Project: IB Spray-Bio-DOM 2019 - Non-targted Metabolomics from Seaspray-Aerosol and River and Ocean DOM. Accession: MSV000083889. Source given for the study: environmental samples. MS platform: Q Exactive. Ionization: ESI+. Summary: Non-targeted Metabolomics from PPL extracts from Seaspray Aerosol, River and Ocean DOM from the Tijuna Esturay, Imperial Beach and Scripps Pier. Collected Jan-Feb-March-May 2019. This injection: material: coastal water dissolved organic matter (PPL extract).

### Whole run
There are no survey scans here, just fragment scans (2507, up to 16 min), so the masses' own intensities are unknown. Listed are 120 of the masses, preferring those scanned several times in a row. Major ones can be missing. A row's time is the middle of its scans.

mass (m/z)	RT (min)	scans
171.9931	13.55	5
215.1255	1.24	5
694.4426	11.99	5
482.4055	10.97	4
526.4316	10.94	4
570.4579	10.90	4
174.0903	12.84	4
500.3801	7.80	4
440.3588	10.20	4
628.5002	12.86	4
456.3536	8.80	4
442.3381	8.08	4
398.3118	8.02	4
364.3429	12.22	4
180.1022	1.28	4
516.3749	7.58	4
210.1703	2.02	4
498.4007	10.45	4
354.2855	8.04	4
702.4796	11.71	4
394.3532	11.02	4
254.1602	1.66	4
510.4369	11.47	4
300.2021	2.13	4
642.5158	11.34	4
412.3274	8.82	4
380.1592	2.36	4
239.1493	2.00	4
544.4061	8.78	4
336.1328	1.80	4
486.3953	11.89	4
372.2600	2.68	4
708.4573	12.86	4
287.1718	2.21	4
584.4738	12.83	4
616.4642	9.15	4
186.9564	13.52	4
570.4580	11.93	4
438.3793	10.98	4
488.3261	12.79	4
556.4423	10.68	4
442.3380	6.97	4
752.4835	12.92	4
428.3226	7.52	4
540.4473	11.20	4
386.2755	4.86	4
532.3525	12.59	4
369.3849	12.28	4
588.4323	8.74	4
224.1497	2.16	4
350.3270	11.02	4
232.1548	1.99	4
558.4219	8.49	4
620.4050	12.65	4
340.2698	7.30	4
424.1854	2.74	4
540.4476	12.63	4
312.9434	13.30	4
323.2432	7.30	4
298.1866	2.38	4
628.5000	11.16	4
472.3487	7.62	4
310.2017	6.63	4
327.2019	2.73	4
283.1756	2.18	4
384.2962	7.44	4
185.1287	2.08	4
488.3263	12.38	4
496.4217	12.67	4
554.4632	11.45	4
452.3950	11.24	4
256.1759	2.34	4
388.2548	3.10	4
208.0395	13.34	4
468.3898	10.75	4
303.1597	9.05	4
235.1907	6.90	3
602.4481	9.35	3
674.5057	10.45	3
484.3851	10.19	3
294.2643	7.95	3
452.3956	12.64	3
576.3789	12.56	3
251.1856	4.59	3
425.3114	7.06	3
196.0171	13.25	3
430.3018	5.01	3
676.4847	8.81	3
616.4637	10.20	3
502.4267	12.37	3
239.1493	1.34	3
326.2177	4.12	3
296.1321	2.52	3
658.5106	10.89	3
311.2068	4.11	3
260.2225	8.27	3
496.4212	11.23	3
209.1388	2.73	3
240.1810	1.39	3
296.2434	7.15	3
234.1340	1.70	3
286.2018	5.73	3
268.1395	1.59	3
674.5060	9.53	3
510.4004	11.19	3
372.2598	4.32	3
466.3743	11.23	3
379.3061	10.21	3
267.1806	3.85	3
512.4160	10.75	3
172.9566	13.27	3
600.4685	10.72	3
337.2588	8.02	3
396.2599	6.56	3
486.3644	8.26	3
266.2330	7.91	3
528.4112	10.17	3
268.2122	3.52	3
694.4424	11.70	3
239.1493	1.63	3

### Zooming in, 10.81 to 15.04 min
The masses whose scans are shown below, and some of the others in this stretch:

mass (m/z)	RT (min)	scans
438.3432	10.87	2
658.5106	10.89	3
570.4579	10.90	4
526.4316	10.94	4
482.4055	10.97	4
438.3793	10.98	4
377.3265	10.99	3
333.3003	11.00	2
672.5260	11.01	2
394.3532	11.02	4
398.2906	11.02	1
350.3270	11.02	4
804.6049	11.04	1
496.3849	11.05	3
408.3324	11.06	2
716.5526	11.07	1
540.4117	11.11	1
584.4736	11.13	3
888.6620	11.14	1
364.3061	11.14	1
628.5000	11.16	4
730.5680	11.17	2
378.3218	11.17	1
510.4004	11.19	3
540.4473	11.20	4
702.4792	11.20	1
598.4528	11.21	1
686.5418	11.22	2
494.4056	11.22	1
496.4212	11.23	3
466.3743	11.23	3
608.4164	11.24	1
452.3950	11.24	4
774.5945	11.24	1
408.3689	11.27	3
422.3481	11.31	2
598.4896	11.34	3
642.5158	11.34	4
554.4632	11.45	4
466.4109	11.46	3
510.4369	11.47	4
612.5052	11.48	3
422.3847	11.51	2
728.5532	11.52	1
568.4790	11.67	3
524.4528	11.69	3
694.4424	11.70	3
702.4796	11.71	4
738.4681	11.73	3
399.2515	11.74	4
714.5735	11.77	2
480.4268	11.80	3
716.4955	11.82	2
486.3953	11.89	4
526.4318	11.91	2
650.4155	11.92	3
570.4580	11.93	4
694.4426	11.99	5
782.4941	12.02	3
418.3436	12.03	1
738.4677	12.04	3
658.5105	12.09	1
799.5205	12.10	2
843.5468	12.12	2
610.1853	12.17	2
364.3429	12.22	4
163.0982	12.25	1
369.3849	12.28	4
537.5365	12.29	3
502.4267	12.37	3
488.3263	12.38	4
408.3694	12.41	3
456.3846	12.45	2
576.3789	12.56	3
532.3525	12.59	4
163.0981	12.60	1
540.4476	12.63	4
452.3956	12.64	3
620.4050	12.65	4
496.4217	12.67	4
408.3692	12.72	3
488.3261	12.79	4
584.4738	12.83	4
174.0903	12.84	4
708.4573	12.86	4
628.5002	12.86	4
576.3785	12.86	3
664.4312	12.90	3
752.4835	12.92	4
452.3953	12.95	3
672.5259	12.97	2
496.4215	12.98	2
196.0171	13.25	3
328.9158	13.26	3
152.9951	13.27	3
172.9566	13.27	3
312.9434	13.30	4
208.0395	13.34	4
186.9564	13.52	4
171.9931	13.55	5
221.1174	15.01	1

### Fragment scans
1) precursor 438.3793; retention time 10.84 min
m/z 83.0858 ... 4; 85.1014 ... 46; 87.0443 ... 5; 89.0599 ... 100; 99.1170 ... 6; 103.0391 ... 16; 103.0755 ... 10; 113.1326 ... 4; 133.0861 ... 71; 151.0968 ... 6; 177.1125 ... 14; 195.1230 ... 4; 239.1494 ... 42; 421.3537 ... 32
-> C23H52NO6+; most likely C23H48O6 as [M+NH4]+. No structure assigned. Class: Organooxygen compounds.
Peak formulas, by exact mass: 83.0858: C6H11+ | 85.1014: C6H13+ | 87.0443: C4H7O2+ | 99.1170: C7H15+ | 103.0391: C4H7O3+ | 103.0755: C5H11O2+ | 113.1326: C8H17+ | 151.0968: C6H15O4+ | 195.1230: C8H19O5+ | 239.1494: C10H23O6+ | 421.3537: C23H49O6+

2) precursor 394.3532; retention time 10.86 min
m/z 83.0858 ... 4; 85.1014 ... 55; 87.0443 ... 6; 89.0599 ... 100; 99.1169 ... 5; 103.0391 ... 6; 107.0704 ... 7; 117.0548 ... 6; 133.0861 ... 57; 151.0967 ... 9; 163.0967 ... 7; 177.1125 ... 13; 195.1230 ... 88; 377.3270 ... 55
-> C21H48NO5+; most likely C21H44O5 as [M+NH4]+. No structure assigned. Class: Organooxygen compounds.
Structure candidates for C21H44O5 [M+NH4]+, most likely first: 2-[2-[2-(2-tridecoxyethoxy)ethoxy]ethoxy]ethanol, CCCCCCCCCCCCCOCCOCCOCCOCCO: 39% | 2-[2-[2-[2-(11-methyldodecoxy)ethoxy]ethoxy]ethoxy]ethanol, CC(C)CCCCCCCCCCOCCOCCOCCOCCO: 11% | CCCCCCCCCC(C)CCOCCOCCOCCOCCO (in silico): 3% | something else: 47%
Peak formulas, by exact mass: 85.1014: C6H13+ | 87.0443: C4H7O2+ | 99.1169: C7H15+ | 103.0391: C4H7O3+ | 107.0704: C4H11O3+ | 117.0548: C5H9O3+ | 151.0967: C6H15O4+ | 163.0967: C7H15O4+ | 195.1230: C8H19O5+ | 377.3270: C21H45O5+

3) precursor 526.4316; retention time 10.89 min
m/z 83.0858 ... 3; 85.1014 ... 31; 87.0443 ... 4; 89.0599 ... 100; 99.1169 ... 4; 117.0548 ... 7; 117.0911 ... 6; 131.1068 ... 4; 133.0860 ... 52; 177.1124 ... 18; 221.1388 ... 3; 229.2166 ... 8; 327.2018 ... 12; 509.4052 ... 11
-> C27H60NO8+; most likely C27H56O8 as [M+NH4]+. No structure assigned. Class: Organooxygen compounds.
Structure candidates for C27H56O8 [M+NH4]+, most likely first: CCCCCCCCCCCCCOCCOCCOCCOCCOCCOCCOCCO: 19% | CCCCCCCCCCCC(C)OCCOCCOCCOCCOCCOCCOCCO (in silico): 10% | something else: 71%
Peak formulas, by exact mass: 85.1014: C6H13+ | 87.0443: C4H7O2+ | 117.0548: C5H9O3+ | 117.0911: C6H13O2+ | 131.1068: C7H15O2+ | 229.2166: C14H29O2+ | 327.2018: C14H31O8+ | 509.4052: C27H57O8+

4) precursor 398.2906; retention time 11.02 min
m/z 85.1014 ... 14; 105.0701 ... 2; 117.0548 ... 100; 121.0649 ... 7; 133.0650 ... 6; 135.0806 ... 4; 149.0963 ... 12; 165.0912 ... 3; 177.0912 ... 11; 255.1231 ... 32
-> The ion is C22H40NO5+. Class: Phenol ethers.
Peak formulas, by exact mass: 85.1014: C6H13+ | 117.0548: C5H9O3+ | 121.0649: C8H9O+ | 133.0650: C9H9O+ | 149.0963: C10H13O+ | 177.0912: C11H13O2+ | 255.1231: C13H19O5+

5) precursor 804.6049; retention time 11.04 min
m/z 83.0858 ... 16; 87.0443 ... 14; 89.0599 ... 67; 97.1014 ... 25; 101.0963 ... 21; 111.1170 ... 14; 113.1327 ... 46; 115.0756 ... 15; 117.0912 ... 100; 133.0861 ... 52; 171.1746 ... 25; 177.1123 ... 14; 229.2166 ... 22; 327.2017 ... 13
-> C40H86NO14+; most likely C40H82O14 as [M+NH4]+. No structure assigned. Class: Organooxygen compounds.
Structure candidates for C40H82O14 [M+NH4]+, most likely first: CCCCCCCCOCC(C)OCC(C)OCC(C)OCC(C)OCC(C)OCC(C)OCCOCCOCCOCCOCCOCCOCCO (in silico): 21% | something else: 79%
Peak formulas, by exact mass: 83.0858: C6H11+ | 87.0443: C4H7O2+ | 89.0599: C4H9O2+ | 97.1014: C7H13+ | 101.0963: C6H13O+ | 111.1170: C8H15+ | 113.1327: C8H17+ | 115.0756: C6H11O2+ | 117.0912: C6H13O2+ | 171.1746: C11H23O+ | 177.1123: C8H17O4+ | 229.2166: C14H29O2+ | 327.2017: C14H31O8+

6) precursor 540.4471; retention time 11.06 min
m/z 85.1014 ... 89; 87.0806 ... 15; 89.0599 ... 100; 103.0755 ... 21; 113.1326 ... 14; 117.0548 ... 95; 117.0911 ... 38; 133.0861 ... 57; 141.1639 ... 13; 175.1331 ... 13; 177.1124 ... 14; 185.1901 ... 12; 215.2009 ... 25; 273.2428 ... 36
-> C28H62NO8+; most likely C28H58O8 as [M+NH4]+. No structure assigned. Class: Organooxygen compounds.
Peak formulas, by exact mass: 85.1014: C6H13+ | 87.0806: C5H11O+ | 103.0755: C5H11O2+ | 113.1326: C8H17+ | 117.0548: C5H9O3+ | 117.0911: C6H13O2+ | 141.1639: C10H21+ | 175.1331: C9H19O3+ | 185.1901: C12H25O+ | 215.2009: C13H27O2+ | 273.2428: C16H33O3+

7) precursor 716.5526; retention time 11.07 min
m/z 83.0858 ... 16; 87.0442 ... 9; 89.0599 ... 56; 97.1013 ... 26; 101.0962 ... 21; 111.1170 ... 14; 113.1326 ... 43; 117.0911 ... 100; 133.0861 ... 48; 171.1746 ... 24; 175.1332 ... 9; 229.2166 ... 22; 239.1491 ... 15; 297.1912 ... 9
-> C36H78NO12+; most likely C36H74O12 as [M+NH4]+. No structure assigned. Class: Organooxygen compounds.
Structure candidates for C36H74O12 [M+NH4]+, most likely first: CCCCCCCCOCC(C)OCC(C)OCC(C)OCC(C)OCC(C)OCC(C)OCCOCCOCCOCCOCCO (in silico): 19% | something else: 81%
Peak formulas, by exact mass: 83.0858: C6H11+ | 87.0442: C4H7O2+ | 89.0599: C4H9O2+ | 97.1013: C7H13+ | 101.0962: C6H13O+ | 111.1170: C8H15+ | 113.1326: C8H17+ | 117.0911: C6H13O2+ | 171.1746: C11H23O+ | 175.1332: C9H19O3+ | 229.2166: C14H29O2+ | 239.1491: C10H23O6+ | 297.1912: C13H29O7+

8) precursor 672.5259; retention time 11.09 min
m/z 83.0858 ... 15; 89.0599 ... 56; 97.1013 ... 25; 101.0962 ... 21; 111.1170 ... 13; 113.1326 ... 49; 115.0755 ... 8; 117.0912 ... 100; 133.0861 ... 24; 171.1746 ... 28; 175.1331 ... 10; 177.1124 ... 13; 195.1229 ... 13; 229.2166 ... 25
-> C34H74NO11+; most likely C34H70O11 as [M+NH4]+. No structure assigned. Class: Organooxygen compounds.
Structure candidates for C34H70O11 [M+NH4]+, most likely first: CCCCCCCCOCC(C)OCC(C)OCC(C)OCC(C)OCC(C)OCC(C)OCCOCCOCCOCCO (in silico): 19% | something else: 81%
Peak formulas, by exact mass: 83.0858: C6H11+ | 89.0599: C4H9O2+ | 97.1013: C7H13+ | 101.0962: C6H13O+ | 111.1170: C8H15+ | 113.1326: C8H17+ | 115.0755: C6H11O2+ | 117.0912: C6H13O2+ | 171.1746: C11H23O+ | 175.1331: C9H19O3+ | 177.1124: C8H17O4+ | 195.1229: C8H19O5+ | 229.2166: C14H29O2+

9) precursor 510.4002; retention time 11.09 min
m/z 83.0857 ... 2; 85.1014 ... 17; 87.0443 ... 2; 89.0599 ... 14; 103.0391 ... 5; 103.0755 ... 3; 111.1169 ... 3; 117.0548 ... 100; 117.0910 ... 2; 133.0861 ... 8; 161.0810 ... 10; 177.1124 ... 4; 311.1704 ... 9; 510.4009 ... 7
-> [M+NH4]+ of C26H52O8; a weak lead is CCCCCCCCCCCCCOCCOCCOCCOCCOCCOCC(=O)OC or something close to it. Class: Carboxylic acids and derivatives.
Peak formulas, by exact mass: 85.1014: C6H13+ | 89.0599: C4H9O2+ | 103.0391: C4H7O3+ | 117.0548: C5H9O3+ | 161.0810: C7H13O4+ | 177.1124: C8H17O4+ | 311.1704: C13H27O8+ | 510.4009: C26H56NO8+ precursor

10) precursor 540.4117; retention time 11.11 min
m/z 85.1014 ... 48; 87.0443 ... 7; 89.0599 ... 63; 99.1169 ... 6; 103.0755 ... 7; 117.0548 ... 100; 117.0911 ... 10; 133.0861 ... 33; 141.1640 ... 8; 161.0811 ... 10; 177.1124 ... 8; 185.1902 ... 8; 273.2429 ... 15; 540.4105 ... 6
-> [M+NH4]+ of C27H54O9; a weak lead is CCCCCCCCCCCCOCCOCCOCCOCCOCCOCCOCC(=O)OC or something close to it.
Structure candidates for C27H54O9 [M+NH4]+, most likely first: CCCCCCCCCCCCOCCOCCOCCOCCOCCOCCOCC(=O)OC: 41% | CCCCCCCCCCOCCOCCOCCOCCOCCOCCOCCC(=O)OCC: 4% | something else: 55%
Peak formulas, by exact mass: 85.1014: C6H13+ | 87.0443: C4H7O2+ | 89.0599: C4H9O2+ | 99.1169: C7H15+ | 103.0755: C5H11O2+ | 117.0548: C5H9O3+ | 117.0911: C6H13O2+ | 141.1640: C10H21+ | 161.0811: C7H13O4+ | 177.1124: C8H17O4+ | 185.1902: C12H25O+ | 273.2429: C16H33O3+ | 540.4105: C27H58NO9+ precursor

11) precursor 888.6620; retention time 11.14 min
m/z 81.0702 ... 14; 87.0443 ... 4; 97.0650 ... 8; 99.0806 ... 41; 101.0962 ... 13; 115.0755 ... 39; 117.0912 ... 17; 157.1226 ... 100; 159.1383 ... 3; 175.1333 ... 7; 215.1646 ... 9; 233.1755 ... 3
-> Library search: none. No confident formula. By mass alone: 157.1226 C9H17O2+, 117.0912 C6H13O2+, 115.0755 C6H11O2+, 101.0962 C6H13O+, 99.0806 C6H11O+, 97.0650 C6H9O+, 81.0702 C6H9+.

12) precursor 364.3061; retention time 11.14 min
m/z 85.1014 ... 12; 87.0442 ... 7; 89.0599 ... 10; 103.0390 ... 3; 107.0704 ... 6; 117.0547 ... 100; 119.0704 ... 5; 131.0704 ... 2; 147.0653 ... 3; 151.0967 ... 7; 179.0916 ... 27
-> [M+NH4]+ of C19H38O5; a weak lead is methyl 2-[2-(2-dodecoxyethoxy)ethoxy]acetate, CCCCCCCCCCCCOCCOCCOCC(=O)OC or something close to it.
Peak formulas, by exact mass: 85.1014: C6H13+ | 87.0442: C4H7O2+ | 107.0704: C4H11O3+ | 117.0547: C5H9O3+ | 119.0704: C5H11O3+ | 151.0967: C6H15O4+ | 179.0916: C7H15O5+

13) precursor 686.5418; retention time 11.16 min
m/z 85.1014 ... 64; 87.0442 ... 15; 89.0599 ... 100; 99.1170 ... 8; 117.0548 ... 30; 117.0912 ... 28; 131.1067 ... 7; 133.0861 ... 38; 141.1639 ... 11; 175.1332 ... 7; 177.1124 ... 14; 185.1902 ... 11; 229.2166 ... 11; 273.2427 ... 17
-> [M+NH4]+ of C35H72O11; a weak lead is CCCCCCCCCCCCCCCOCCOCCOCCOCCOCCOCCOCCOCCOCCOCCO or something close to it. Class: Organooxygen compounds.
Peak formulas, by exact mass: 85.1014: C6H13+ | 87.0442: C4H7O2+ | 89.0599: C4H9O2+ | 99.1170: C7H15+ | 117.0548: C5H9O3+ | 117.0912: C6H13O2+ | 131.1067: C7H15O2+ | 141.1639: C10H21+ | 175.1332: C9H19O3+ | 177.1124: C8H17O4+ | 185.1902: C12H25O+ | 229.2166: C14H29O2+ | 273.2427: C16H33O3+

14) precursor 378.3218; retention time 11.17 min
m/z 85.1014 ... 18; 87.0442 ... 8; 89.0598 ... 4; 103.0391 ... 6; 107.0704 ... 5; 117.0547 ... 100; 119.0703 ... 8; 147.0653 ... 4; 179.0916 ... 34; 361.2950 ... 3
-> [M+NH4]+ of C20H40O5; a weak lead is methyl 2-[2-(2-tridecoxyethoxy)ethoxy]acetate, CCCCCCCCCCCCCOCCOCCOCC(=O)OC or something close to it.
Peak formulas, by exact mass: 85.1014: C6H13+ | 87.0442: C4H7O2+ | 103.0391: C4H7O3+ | 107.0704: C4H11O3+ | 117.0547: C5H9O3+ | 119.0703: C5H11O3+ | 147.0653: C6H11O4+ | 179.0916: C7H15O5+

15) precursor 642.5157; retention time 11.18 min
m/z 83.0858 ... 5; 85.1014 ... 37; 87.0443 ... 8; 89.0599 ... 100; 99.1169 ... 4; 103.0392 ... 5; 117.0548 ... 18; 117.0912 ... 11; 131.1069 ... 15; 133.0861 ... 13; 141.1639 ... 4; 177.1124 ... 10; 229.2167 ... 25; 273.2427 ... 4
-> C33H72NO10+; most likely C33H68O10 as [M+NH4]+. No structure assigned.
Structure candidates for C33H68O10 [M+NH4]+, most likely first: CCCCCCCCCCOCCOCCOCCOCCOCCOCCOCCOCCOCCOCCCCC: 10% | CCCCCCCCCCOCCOCCOCCOCCOCCOCCOCCOCCOCCOCC(C)CC: 6% | something else: 84%
Peak formulas, by exact mass: 83.0858: C6H11+ | 85.1014: C6H13+ | 87.0443: C4H7O2+ | 89.0599: C4H9O2+ | 103.0392: C4H7O3+ | 117.0548: C5H9O3+ | 117.0912: C6H13O2+ | 131.1069: C7H15O2+ | 177.1124: C8H17O4+ | 229.2167: C14H29O2+

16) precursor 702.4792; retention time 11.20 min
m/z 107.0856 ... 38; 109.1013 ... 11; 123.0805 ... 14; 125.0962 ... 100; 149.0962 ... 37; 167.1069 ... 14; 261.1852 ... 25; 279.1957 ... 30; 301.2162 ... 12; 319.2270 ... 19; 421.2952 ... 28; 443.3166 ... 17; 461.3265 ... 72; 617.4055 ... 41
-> [M+NH4]+ of C37H64O11; a weak lead is CCC1(C2OC(C3OC(O)(CO)C(C)CC3C)CC2C)CCC(C2(C)CCC3(CC(OC)C(C)C(C(C)C(OC)C(C)C(=O)O)O3)O2)O1 or something close to it. Class: Fatty Acyls.
Peak formulas, by exact mass: 107.0856: C8H11+ | 109.1013: C8H13+ | 123.0805: C8H11O+ | 125.0962: C8H13O+ | 149.0962: C10H13O+ | 167.1069: C10H15O2+ | 261.1852: C17H25O2+ | 279.1957: C17H27O3+ | 301.2162: C20H29O2+ | 319.2270: C20H31O3+ | 421.2952: C25H41O5+ | 617.4055: C36H57O8+

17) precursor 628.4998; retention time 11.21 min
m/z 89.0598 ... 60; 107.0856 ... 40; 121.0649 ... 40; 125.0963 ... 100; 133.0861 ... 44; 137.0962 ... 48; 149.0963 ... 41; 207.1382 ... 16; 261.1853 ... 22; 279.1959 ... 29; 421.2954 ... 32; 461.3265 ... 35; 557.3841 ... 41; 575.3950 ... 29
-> C32H70NO10+; most likely C32H66O10 as [M+NH4]+. No structure assigned. A better scan would help confirm this.
Structure candidates for C32H66O10 [M+NH4]+, most likely first: CCCCCCCCOCC(C)OCC(C)OCC(C)OCC(C)OCC(C)OCC(C)OCCOCCOCCO (in silico): 19% | something else: 81%
Peak formulas, by exact mass: 89.0598: C4H9O2+ | 107.0856: C8H11+ | 121.0649: C8H9O+ | 125.0963: C8H13O+ | 137.0962: C9H13O+ | 149.0963: C10H13O+ | 207.1382: C13H19O2+ | 261.1853: C17H25O2+ | 279.1959: C17H27O3+

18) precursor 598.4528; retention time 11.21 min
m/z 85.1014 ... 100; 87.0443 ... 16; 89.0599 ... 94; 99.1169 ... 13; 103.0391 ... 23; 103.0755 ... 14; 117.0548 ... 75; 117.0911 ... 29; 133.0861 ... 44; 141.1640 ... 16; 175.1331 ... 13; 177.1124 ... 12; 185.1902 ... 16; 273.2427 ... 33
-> [M+NH4]+ of C30H60O10; a weak lead is CCCCCCCCCCCCCOCCOCCOCCOCCOCCOCCOCCOCC(=O)OC or something close to it. Class: Carboxylic acids and derivatives.
Peak formulas, by exact mass: 85.1014: C6H13+ | 87.0443: C4H7O2+ | 89.0599: C4H9O2+ | 99.1169: C7H15+ | 103.0391: C4H7O3+ | 103.0755: C5H11O2+ | 117.0548: C5H9O3+ | 117.0911: C6H13O2+ | 141.1640: C10H21+ | 175.1331: C9H19O3+ | 177.1124: C8H17O4+ | 185.1902: C12H25O+ | 273.2427: C16H33O3+

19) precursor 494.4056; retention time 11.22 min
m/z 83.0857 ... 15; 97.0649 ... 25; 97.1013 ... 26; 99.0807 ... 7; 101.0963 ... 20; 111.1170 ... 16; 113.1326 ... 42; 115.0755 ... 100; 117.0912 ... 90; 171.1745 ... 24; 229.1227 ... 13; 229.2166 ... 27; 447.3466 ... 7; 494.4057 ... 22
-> C26H56NO7+; most likely C26H52O7 as [M+NH4]+. No structure assigned.
Peak formulas, by exact mass: 83.0857: C6H11+ | 97.0649: C6H9O+ | 97.1013: C7H13+ | 99.0807: C6H11O+ | 101.0963: C6H13O+ | 111.1170: C8H15+ | 113.1326: C8H17+ | 115.0755: C6H11O2+ | 117.0912: C6H13O2+ | 171.1745: C11H23O+ | 229.2166: C14H29O2+ | 494.4057: C26H56NO7+ precursor

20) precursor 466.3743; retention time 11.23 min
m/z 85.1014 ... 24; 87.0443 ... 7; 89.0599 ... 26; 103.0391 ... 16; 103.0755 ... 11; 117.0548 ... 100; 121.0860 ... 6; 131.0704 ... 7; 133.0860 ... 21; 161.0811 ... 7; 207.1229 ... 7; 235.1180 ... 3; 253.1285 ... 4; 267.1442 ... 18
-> [M+NH4]+ of C24H48O7; a weak lead is CCCCCCCCCCCCCOCCOCCOCCOCCOCC(=O)OC or something close to it. Class: Carboxylic acids and derivatives.
Peak formulas, by exact mass: 85.1014: C6H13+ | 87.0443: C4H7O2+ | 103.0391: C4H7O3+ | 103.0755: C5H11O2+ | 117.0548: C5H9O3+ | 121.0860: C5H13O3+ | 131.0704: C6H11O3+ | 161.0811: C7H13O4+ | 207.1229: C9H19O5+ | 267.1442: C11H23O7+

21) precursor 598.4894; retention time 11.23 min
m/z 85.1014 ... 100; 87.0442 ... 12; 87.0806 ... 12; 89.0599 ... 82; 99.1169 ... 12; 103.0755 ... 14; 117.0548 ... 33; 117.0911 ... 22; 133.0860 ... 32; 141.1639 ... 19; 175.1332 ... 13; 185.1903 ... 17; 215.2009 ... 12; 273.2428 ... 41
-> [M+NH4]+ of C31H64O9; a weak lead is CCCCCCCCCCCCCCCOCCOCCOCCOCCOCCOCCOCCOCCO or something close to it. Class: Organooxygen compounds.
Peak formulas, by exact mass: 85.1014: C6H13+ | 87.0442: C4H7O2+ | 87.0806: C5H11O+ | 99.1169: C7H15+ | 103.0755: C5H11O2+ | 117.0548: C5H9O3+ | 117.0911: C6H13O2+ | 141.1639: C10H21+ | 175.1332: C9H19O3+ | 185.1903: C12H25O+ | 215.2009: C13H27O2+ | 273.2428: C16H33O3+

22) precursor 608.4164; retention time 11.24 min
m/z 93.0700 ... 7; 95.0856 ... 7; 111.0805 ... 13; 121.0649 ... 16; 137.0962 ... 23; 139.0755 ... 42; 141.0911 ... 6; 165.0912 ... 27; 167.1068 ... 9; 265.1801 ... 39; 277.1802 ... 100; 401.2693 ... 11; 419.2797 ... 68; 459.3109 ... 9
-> C34H58NO8+; most likely C34H54O8 as [M+NH4]+. No structure assigned.
Peak formulas, by exact mass: 93.0700: C7H9+ | 95.0856: C7H11+ | 111.0805: C7H11O+ | 121.0649: C8H9O+ | 137.0962: C9H13O+ | 139.0755: C8H11O2+ | 141.0911: C8H13O2+ | 165.0912: C10H13O2+ | 167.1068: C10H15O2+ | 265.1801: C16H25O3+ | 277.1802: C17H25O3+ | 401.2693: C25H37O4+ | 419.2797: C25H39O5+ | 459.3109: C28H43O5+

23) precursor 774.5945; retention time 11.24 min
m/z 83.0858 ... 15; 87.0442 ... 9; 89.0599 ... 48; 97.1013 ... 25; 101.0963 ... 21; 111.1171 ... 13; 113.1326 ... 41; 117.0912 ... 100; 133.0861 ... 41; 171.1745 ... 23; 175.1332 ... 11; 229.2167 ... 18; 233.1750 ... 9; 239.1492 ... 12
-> [M+NH4]+ of C39H80O13; a weak lead is CCCCCCCCCCCCCCCOCCOCCOCCOCCOCCOCCOCCOCCOCCOCCOCCOCCO or something close to it. Class: Organooxygen compounds.
Peak formulas, by exact mass: 83.0858: C6H11+ | 87.0442: C4H7O2+ | 89.0599: C4H9O2+ | 97.1013: C7H13+ | 101.0963: C6H13O+ | 111.1171: C8H15+ | 113.1326: C8H17+ | 117.0912: C6H13O2+ | 171.1745: C11H23O+ | 175.1332: C9H19O3+ | 229.2167: C14H29O2+ | 233.1750: C12H25O4+ | 239.1492: C10H23O6+

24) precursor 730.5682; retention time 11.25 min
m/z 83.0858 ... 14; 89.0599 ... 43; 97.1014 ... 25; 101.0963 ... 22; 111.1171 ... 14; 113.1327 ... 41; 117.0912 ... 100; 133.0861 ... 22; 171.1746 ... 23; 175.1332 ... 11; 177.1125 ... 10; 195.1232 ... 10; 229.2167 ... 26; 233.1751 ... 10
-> C37H80NO12+; most likely C37H76O12 as [M+NH4]+. No structure assigned. Class: Organooxygen compounds.
Structure candidates for C37H76O12 [M+NH4]+, most likely first: CCCCCCCCOCC(C)OCC(C)OCC(C)OCC(C)OCC(C)OCC(C)OCC(C)OCCOCCOCCOCCO (in silico): 15% | something else: 85%
Peak formulas, by exact mass: 83.0858: C6H11+ | 89.0599: C4H9O2+ | 97.1014: C7H13+ | 101.0963: C6H13O+ | 111.1171: C8H15+ | 113.1327: C8H17+ | 117.0912: C6H13O2+ | 171.1746: C11H23O+ | 175.1332: C9H19O3+ | 177.1125: C8H17O4+ | 195.1232: C8H19O5+ | 229.2167: C14H29O2+ | 233.1751: C12H25O4+

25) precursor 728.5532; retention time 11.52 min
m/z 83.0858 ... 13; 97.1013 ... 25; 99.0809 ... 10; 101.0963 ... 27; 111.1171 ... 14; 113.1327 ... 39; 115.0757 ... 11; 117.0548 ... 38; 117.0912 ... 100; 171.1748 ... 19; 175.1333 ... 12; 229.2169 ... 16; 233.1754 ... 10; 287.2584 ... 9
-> C37H78NO12+; most likely C37H74O12 as [M+NH4]+. No structure assigned.
Peak formulas, by exact mass: 83.0858: C6H11+ | 97.1013: C7H13+ | 99.0809: C6H11O+ | 101.0963: C6H13O+ | 111.1171: C8H15+ | 113.1327: C8H17+ | 115.0757: C6H11O2+ | 117.0548: C5H9O3+ | 117.0912: C6H13O2+ | 171.1748: C11H23O+ | 175.1333: C9H19O3+ | 229.2169: C14H29O2+ | 233.1754: C12H25O4+ | 287.2584: C17H35O3+

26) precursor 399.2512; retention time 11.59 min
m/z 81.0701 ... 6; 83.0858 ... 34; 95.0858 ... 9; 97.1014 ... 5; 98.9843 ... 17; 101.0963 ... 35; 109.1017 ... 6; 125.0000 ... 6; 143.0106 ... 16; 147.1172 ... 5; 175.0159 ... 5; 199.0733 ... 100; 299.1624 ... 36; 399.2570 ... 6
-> C18H39O7P, [M+H]+: Tri(butoxyethyl)phosphate or an isomer (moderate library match). CCCCOCCOP(=O)(OCCOCCCC)OCCOCCCC. Class: Organic acids and derivatives / Organic phosphoric acids and derivatives.
Peak formulas, by exact mass: 83.0858: C6H11+ | 98.9843: H4O4P+ | 101.0963: C6H13O+ | 125.0000: C2H6O4P+ | 143.0106: C2H8O5P+ | 199.0733: C6H16O5P+ | 299.1624: C12H28O6P+

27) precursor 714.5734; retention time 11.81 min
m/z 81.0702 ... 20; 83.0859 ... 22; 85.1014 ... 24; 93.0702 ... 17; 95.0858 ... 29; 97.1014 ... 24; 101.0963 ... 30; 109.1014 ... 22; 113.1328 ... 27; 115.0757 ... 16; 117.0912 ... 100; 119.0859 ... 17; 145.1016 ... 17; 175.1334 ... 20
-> C37H80NO11+; most likely C37H76O11 as [M+NH4]+. No structure assigned. Class: Organooxygen compounds.
Peak formulas, by exact mass: 81.0702: C6H9+ | 83.0859: C6H11+ | 85.1014: C6H13+ | 93.0702: C7H9+ | 95.0858: C7H11+ | 97.1014: C7H13+ | 101.0963: C6H13O+ | 109.1014: C8H13+ | 113.1328: C8H17+ | 115.0757: C6H11O2+ | 117.0912: C6H13O2+ | 119.0859: C9H11+ | 145.1016: C11H13+ | 175.1334: C9H19O3+

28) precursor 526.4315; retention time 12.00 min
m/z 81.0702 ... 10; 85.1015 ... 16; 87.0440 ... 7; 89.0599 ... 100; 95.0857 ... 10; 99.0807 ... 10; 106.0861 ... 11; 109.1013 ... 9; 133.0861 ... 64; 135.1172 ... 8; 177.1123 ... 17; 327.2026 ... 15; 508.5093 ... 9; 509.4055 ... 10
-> C27H60NO8+; most likely C27H56O8 as [M+NH4]+. No structure assigned. Class: Organooxygen compounds.
Peak formulas, by exact mass: 81.0702: C6H9+ | 85.1015: C6H13+ | 87.0440: C4H7O2+ | 95.0857: C7H11+ | 99.0807: C6H11O+ | 109.1013: C8H13+ | 135.1172: C10H15+ | 327.2026: C14H31O8+ | 509.4055: C27H57O8+

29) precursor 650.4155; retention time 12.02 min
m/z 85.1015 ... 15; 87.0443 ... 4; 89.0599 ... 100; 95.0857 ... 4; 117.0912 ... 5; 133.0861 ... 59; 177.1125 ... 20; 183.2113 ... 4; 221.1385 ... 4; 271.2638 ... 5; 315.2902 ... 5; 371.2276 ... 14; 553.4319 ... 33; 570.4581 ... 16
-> [M+NH4]+ of C29H60O12S; a weak lead is CCCCCCCCCCCCCOCCOCCOCCOCCOCCOCCOCCOCCOS(=O)(=O)O or something close to it. Class: Organic sulfuric acids and derivatives.
Structure candidates for C29H60O12S [M+NH4]+, most likely first: CCCCCCCCCCCCCOCCOCCOCCOCCOCCOCCOCCOCCOS(=O)(=O)O: 40% | something else: 60%
Peak formulas, by exact mass: 85.1015: C6H13+ | 87.0443: C4H7O2+ | 89.0599: C4H9O2+ | 117.0912: C6H13O2+ | 177.1125: C8H17O4+ | 183.2113: C13H27+ | 221.1385: C10H21O5+ | 271.2638: C17H35O2+ | 315.2902: C19H39O3+ | 371.2276: C16H35O9+ | 553.4319: C29H61O9+

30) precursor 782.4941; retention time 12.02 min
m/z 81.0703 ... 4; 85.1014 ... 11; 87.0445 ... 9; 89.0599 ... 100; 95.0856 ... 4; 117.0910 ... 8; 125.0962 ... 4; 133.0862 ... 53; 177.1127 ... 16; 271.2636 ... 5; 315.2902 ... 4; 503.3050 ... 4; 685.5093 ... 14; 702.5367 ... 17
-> [M+NH4]+ of C35H72O15S; a weak lead is CCCCCCCCCCCCCOCCOCCOCCOCCOCCOCCOCCOCCOCCOCCOCCOS(=O)(=O)O or something close to it.
Peak formulas, by exact mass: 85.1014: C6H13+ | 87.0445: C4H7O2+ | 89.0599: C4H9O2+ | 117.0910: C6H13O2+ | 125.0962: C8H13O+ | 177.1127: C8H17O4+ | 271.2636: C17H35O2+ | 315.2902: C19H39O3+ | 685.5093: C35H73O12+

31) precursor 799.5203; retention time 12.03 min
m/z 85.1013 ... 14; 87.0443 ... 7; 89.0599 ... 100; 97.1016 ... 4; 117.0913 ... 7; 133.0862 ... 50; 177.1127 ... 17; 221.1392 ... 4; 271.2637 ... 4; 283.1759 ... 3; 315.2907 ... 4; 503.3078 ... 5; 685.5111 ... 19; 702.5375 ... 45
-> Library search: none. No confident formula. By mass alone: 117.0913 C6H13O2+, 89.0599 C4H9O2+, 87.0443 C4H7O2+, 85.1013 C6H13+. Often a marker: 89.0599 (polyethylene glycol unit); isomers are possible.

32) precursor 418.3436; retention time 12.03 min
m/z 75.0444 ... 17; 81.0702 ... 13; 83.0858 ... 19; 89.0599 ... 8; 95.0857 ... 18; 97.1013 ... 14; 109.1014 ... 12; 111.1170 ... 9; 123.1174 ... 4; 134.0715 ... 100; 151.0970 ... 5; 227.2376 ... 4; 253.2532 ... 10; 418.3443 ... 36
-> Ion formula probably C25H44N3O2+.
Peak formulas, by exact mass: 75.0444: C3H7O2+ | 81.0702: C6H9+ | 83.0858: C6H11+ | 95.0857: C7H11+ | 97.1013: C7H13+ | 109.1014: C8H13+ | 111.1170: C8H15+ | 134.0715: C7H8N3+ | 227.2376: C15H31O+ | 253.2532: C17H33O+ | 418.3443: C25H44N3O2+ precursor

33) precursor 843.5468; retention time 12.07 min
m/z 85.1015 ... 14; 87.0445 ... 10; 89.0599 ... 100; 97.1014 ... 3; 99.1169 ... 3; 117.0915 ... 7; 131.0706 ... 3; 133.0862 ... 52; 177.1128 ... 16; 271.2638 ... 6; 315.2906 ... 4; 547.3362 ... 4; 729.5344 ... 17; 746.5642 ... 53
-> Ion formula probably C37H83N2O16S+. Another ion of the same compound would help confirm this.
Peak formulas, by exact mass: 85.1015: C6H13+ | 87.0445: C4H7O2+ | 89.0599: C4H9O2+ | 117.0915: C6H13O2+ | 177.1128: C8H17O4+ | 271.2638: C17H35O2+ | 315.2906: C19H39O3+

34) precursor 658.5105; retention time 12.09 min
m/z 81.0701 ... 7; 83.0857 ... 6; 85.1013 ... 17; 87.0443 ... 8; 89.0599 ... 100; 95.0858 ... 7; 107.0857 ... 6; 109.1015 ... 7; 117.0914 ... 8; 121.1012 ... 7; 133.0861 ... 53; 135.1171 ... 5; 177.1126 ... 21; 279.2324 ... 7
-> Ion formula probably C33H72NO11+.
Structure candidates for C33H68O11 [M+NH4]+, most likely first: C13-Alcohol-10-ethoxylate, CCCCCCCCCCCCCOCCOCCOCCOCCOCCOCCOCCOCCOCCOCCO: 25% | CC(C)CCCCCCCCCCOCCOCCOCCOCCOCCOCCOCCOCCOCCOCCO: 3% | something else: 72%
Peak formulas, by exact mass: 81.0701: C6H9+ | 83.0857: C6H11+ | 85.1013: C6H13+ | 87.0443: C4H7O2+ | 89.0599: C4H9O2+ | 95.0858: C7H11+ | 107.0857: C8H11+ | 109.1015: C8H13+ | 117.0914: C6H13O2+ | 121.1012: C9H13+ | 135.1171: C10H15+ | 177.1126: C8H17O4+ | 279.2324: C18H31O2+

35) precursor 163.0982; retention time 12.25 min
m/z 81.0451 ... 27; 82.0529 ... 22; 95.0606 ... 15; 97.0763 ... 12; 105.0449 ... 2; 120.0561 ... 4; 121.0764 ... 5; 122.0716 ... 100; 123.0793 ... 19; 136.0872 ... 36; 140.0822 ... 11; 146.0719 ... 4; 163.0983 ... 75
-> The ion is C8H11N4+.
Peak formulas, by exact mass: 81.0451: C4H5N2+ | 95.0606: C5H7N2+ | 97.0763: C5H9N2+ | 121.0764: C7H9N2+ | 122.0716: C6H8N3+ | 123.0793: C6H9N3+• | 136.0872: C7H10N3+ | 163.0983: C8H11N4+ precursor

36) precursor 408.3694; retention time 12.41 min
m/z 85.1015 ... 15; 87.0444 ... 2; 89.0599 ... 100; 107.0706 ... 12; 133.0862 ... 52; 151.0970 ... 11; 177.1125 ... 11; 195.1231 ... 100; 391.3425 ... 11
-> C22H50NO5+; most likely C22H46O5 as [M+NH4]+. No structure assigned. Class: Organooxygen compounds.
Structure candidates for C22H46O5 [M+NH4]+, most likely first: 2-[2-[2-(2-tetradecoxyethoxy)ethoxy]ethoxy]ethanol, CCCCCCCCCCCCCCOCCOCCOCCOCCO: 61% | something else: 39%
Peak formulas, by exact mass: 85.1015: C6H13+ | 107.0706: C4H11O3+ | 151.0970: C6H15O4+ | 195.1231: C8H19O5+ | 391.3425: C22H47O5+

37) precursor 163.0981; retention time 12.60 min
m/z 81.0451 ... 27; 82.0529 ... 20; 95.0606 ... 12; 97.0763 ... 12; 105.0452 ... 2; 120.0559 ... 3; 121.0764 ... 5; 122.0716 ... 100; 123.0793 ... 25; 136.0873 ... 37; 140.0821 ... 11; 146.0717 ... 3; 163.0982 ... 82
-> The ion is C8H11N4+.
Peak formulas, by exact mass: 81.0451: C4H5N2+ | 95.0606: C5H7N2+ | 97.0763: C5H9N2+ | 121.0764: C7H9N2+ | 122.0716: C6H8N3+ | 123.0793: C6H9N3+• | 136.0873: C7H10N3+ | 163.0982: C8H11N4+ precursor

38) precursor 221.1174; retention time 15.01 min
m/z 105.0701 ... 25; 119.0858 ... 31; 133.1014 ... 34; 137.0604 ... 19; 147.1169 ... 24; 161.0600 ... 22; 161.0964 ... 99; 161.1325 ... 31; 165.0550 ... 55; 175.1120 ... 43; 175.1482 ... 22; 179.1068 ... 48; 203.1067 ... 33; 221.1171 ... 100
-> The ion is C13H17O3+.
Peak formulas, by exact mass: 105.0701: C8H9+ | 119.0858: C9H11+ | 137.0604: C8H9O2+ | 147.1169: C11H15+ | 161.0600: C10H9O2+ | 161.0964: C11H13O+ | 165.0550: C9H9O3+ | 175.1120: C12H15O+ | 179.1068: C11H15O2+ | 203.1067: C13H15O2+ | 221.1171: C13H17O3+ precursor

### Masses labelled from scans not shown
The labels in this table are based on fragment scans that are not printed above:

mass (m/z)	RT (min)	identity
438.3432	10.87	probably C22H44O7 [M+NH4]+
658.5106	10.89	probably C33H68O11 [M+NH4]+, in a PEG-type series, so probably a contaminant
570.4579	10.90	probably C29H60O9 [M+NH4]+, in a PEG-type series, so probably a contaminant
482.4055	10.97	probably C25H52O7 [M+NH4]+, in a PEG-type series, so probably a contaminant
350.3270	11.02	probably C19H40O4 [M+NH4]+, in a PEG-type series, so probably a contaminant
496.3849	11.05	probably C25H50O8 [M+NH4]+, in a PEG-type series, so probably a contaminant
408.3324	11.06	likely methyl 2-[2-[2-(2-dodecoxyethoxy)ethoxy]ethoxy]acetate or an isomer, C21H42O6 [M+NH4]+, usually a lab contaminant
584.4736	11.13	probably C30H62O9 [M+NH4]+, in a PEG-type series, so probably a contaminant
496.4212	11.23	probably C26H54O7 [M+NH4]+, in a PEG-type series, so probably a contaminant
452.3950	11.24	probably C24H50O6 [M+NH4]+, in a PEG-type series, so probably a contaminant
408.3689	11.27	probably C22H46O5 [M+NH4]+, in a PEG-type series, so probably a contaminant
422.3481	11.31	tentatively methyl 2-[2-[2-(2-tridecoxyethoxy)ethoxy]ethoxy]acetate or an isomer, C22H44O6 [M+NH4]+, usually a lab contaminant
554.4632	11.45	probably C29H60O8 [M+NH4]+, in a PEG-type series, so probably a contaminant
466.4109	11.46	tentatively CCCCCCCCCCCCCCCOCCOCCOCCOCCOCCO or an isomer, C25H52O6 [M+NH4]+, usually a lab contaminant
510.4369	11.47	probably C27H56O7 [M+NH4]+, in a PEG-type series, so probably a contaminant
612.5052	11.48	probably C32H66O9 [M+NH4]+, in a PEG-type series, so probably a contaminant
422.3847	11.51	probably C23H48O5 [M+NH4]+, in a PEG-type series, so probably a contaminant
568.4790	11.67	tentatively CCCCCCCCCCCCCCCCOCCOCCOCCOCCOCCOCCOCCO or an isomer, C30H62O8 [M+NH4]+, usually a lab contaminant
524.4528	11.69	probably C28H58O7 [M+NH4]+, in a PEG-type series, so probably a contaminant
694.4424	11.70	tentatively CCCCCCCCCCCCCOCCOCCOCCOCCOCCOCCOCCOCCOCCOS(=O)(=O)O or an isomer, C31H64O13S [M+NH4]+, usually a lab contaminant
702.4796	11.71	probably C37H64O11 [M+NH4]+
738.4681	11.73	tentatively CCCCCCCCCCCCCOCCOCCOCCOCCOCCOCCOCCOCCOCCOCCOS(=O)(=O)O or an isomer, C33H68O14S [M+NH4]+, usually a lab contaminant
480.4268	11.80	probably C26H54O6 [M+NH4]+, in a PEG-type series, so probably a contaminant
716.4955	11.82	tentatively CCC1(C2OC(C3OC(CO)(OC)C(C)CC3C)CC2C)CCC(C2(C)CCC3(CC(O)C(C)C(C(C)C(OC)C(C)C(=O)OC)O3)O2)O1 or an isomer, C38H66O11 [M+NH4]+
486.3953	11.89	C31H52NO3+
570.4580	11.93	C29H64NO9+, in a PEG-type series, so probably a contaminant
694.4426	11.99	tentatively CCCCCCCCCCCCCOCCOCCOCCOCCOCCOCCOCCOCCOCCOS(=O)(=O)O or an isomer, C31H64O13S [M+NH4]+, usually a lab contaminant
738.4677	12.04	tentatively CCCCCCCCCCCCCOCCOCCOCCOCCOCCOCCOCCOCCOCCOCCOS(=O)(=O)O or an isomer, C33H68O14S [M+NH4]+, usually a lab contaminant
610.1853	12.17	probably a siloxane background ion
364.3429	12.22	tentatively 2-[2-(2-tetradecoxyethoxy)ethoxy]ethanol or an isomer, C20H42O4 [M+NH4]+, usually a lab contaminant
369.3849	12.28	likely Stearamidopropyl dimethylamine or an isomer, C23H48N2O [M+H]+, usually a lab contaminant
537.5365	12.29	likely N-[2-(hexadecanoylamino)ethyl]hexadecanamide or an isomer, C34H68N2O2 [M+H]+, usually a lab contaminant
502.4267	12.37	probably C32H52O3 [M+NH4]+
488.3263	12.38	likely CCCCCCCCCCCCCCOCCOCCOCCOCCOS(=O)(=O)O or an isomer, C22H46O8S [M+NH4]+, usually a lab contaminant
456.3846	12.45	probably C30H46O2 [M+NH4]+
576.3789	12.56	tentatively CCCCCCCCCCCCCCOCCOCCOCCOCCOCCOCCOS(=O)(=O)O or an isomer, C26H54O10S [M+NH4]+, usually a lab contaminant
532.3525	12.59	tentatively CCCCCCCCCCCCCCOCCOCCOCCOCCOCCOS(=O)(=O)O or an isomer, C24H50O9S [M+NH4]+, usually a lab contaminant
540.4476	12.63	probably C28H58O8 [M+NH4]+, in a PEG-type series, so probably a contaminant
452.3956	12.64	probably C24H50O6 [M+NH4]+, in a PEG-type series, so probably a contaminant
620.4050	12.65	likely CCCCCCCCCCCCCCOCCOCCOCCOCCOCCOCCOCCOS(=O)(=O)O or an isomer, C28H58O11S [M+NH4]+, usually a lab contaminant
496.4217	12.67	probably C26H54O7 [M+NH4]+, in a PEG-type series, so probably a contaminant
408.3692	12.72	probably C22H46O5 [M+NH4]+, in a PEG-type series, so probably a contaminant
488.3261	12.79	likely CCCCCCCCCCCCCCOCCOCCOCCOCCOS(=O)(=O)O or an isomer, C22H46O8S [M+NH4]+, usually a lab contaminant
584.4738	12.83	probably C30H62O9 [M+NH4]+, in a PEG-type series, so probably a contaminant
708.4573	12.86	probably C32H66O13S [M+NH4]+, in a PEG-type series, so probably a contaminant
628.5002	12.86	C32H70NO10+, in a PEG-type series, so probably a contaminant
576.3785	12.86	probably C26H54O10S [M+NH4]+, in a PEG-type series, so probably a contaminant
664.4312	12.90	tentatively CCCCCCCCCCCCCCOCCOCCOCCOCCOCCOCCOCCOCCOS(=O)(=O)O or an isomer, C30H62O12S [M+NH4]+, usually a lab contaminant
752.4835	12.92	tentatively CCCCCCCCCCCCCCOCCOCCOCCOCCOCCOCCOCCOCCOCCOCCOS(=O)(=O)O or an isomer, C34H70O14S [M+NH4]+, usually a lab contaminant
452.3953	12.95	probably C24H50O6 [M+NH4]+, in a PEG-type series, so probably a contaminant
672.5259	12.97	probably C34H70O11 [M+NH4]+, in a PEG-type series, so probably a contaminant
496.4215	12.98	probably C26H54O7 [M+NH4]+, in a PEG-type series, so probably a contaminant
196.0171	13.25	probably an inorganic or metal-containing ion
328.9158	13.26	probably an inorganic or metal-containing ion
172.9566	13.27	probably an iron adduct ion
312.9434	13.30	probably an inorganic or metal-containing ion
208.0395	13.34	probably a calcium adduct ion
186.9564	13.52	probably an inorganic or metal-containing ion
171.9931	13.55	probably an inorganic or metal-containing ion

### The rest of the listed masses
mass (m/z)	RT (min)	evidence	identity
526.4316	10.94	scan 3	probably C27H56O8 [M+NH4]+, in a PEG-type series, so probably a contaminant
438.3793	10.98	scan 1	probably C23H48O6 [M+NH4]+, in a PEG-type series, so probably a contaminant
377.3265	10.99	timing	probably [M+H]+ of the molecule that gives 394.3532 (C21H44O5), in a PEG-type series, so probably a contaminant
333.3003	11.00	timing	probably [M+H]+ of the molecule that gives 350.3270 (C19H40O4), in a PEG-type series, so probably a contaminant
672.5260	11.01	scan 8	probably C34H70O11 [M+NH4]+, in a PEG-type series, so probably a contaminant
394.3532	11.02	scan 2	probably C21H44O5 [M+NH4]+, in a PEG-type series, so probably a contaminant
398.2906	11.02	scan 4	C22H40NO5+
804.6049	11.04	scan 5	probably C40H82O14 [M+NH4]+, in a PEG-type series, so probably a contaminant
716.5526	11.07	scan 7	probably C36H74O12 [M+NH4]+, in a PEG-type series, so probably a contaminant
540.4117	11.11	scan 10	tentatively CCCCCCCCCCCCOCCOCCOCCOCCOCCOCCOCC(=O)OC or an isomer, C27H54O9 [M+NH4]+, usually a lab contaminant
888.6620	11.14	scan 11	unknown
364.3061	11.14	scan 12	tentatively methyl 2-[2-(2-dodecoxyethoxy)ethoxy]acetate or an isomer, C19H38O5 [M+NH4]+, usually a lab contaminant
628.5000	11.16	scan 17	probably C32H66O10 [M+NH4]+, in a PEG-type series, so probably a contaminant
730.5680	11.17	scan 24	probably C37H76O12 [M+NH4]+, in a PEG-type series, so probably a contaminant
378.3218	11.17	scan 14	tentatively methyl 2-[2-(2-tridecoxyethoxy)ethoxy]acetate or an isomer, C20H40O5 [M+NH4]+, usually a lab contaminant
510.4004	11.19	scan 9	tentatively CCCCCCCCCCCCCOCCOCCOCCOCCOCCOCC(=O)OC or an isomer, C26H52O8 [M+NH4]+, usually a lab contaminant
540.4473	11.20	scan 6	probably C28H58O8 [M+NH4]+, in a PEG-type series, so probably a contaminant
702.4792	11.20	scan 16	tentatively CCC1(C2OC(C3OC(O)(CO)C(C)CC3C)CC2C)CCC(C2(C)CCC3(CC(OC)C(C)C(C(C)C(OC)C(C)C(=O)O)O3)O2)O1 or an isomer, C37H64O11 [M+NH4]+
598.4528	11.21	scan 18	tentatively CCCCCCCCCCCCCOCCOCCOCCOCCOCCOCCOCCOCC(=O)OC or an isomer, C30H60O10 [M+NH4]+, usually a lab contaminant
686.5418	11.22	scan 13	tentatively CCCCCCCCCCCCCCCOCCOCCOCCOCCOCCOCCOCCOCCOCCOCCO or an isomer, C35H72O11 [M+NH4]+, usually a lab contaminant
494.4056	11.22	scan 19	probably C26H52O7 [M+NH4]+
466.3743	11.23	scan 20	tentatively CCCCCCCCCCCCCOCCOCCOCCOCCOCC(=O)OC or an isomer, C24H48O7 [M+NH4]+, usually a lab contaminant
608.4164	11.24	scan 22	probably C34H54O8 [M+NH4]+
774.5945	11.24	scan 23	tentatively CCCCCCCCCCCCCCCOCCOCCOCCOCCOCCOCCOCCOCCOCCOCCOCCOCCO or an isomer, C39H80O13 [M+NH4]+, usually a lab contaminant
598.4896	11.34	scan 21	tentatively CCCCCCCCCCCCCCCOCCOCCOCCOCCOCCOCCOCCOCCO or an isomer, C31H64O9 [M+NH4]+, usually a lab contaminant
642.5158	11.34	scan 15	probably C33H68O10 [M+NH4]+, in a PEG-type series, so probably a contaminant
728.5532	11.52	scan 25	probably C37H74O12 [M+NH4]+
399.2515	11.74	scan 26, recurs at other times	tentatively Tri(butoxyethyl)phosphate or an isomer, C18H39O7P [M+H]+, usually a lab contaminant (perhaps background, or a peak's tail)
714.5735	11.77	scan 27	probably C37H76O11 [M+NH4]+
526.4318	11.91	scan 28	probably C27H56O8 [M+NH4]+, in a PEG-type series, so probably a contaminant
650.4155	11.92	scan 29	tentatively CCCCCCCCCCCCCOCCOCCOCCOCCOCCOCCOCCOCCOS(=O)(=O)O or an isomer, C29H60O12S [M+NH4]+, usually a lab contaminant
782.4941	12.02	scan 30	tentatively CCCCCCCCCCCCCOCCOCCOCCOCCOCCOCCOCCOCCOCCOCCOCCOS(=O)(=O)O or an isomer, C35H72O15S [M+NH4]+, usually a lab contaminant
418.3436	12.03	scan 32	tentatively C25H44N3O2+
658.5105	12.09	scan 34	tentatively C33H72NO11+
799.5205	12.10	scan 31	unknown
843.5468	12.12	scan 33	tentatively C37H83N2O16S+
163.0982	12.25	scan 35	C8H11N4+
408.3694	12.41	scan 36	probably C22H46O5 [M+NH4]+, in a PEG-type series, so probably a contaminant
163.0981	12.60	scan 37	C8H11N4+
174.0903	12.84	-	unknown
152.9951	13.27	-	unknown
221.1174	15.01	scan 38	C13H17O3+

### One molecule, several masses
- At 11.02 min, 2 masses probably come from one molecule, C21H44O5, in a PEG-type series, so probably a contaminant: 394.3532 [M+NH4]+ and 377.3265 [M+H]+.
- At 11.02 min, 2 masses probably come from one molecule, C19H40O4, in a PEG-type series, so probably a contaminant: 350.3270 [M+NH4]+ and 333.3003 [M+H]+.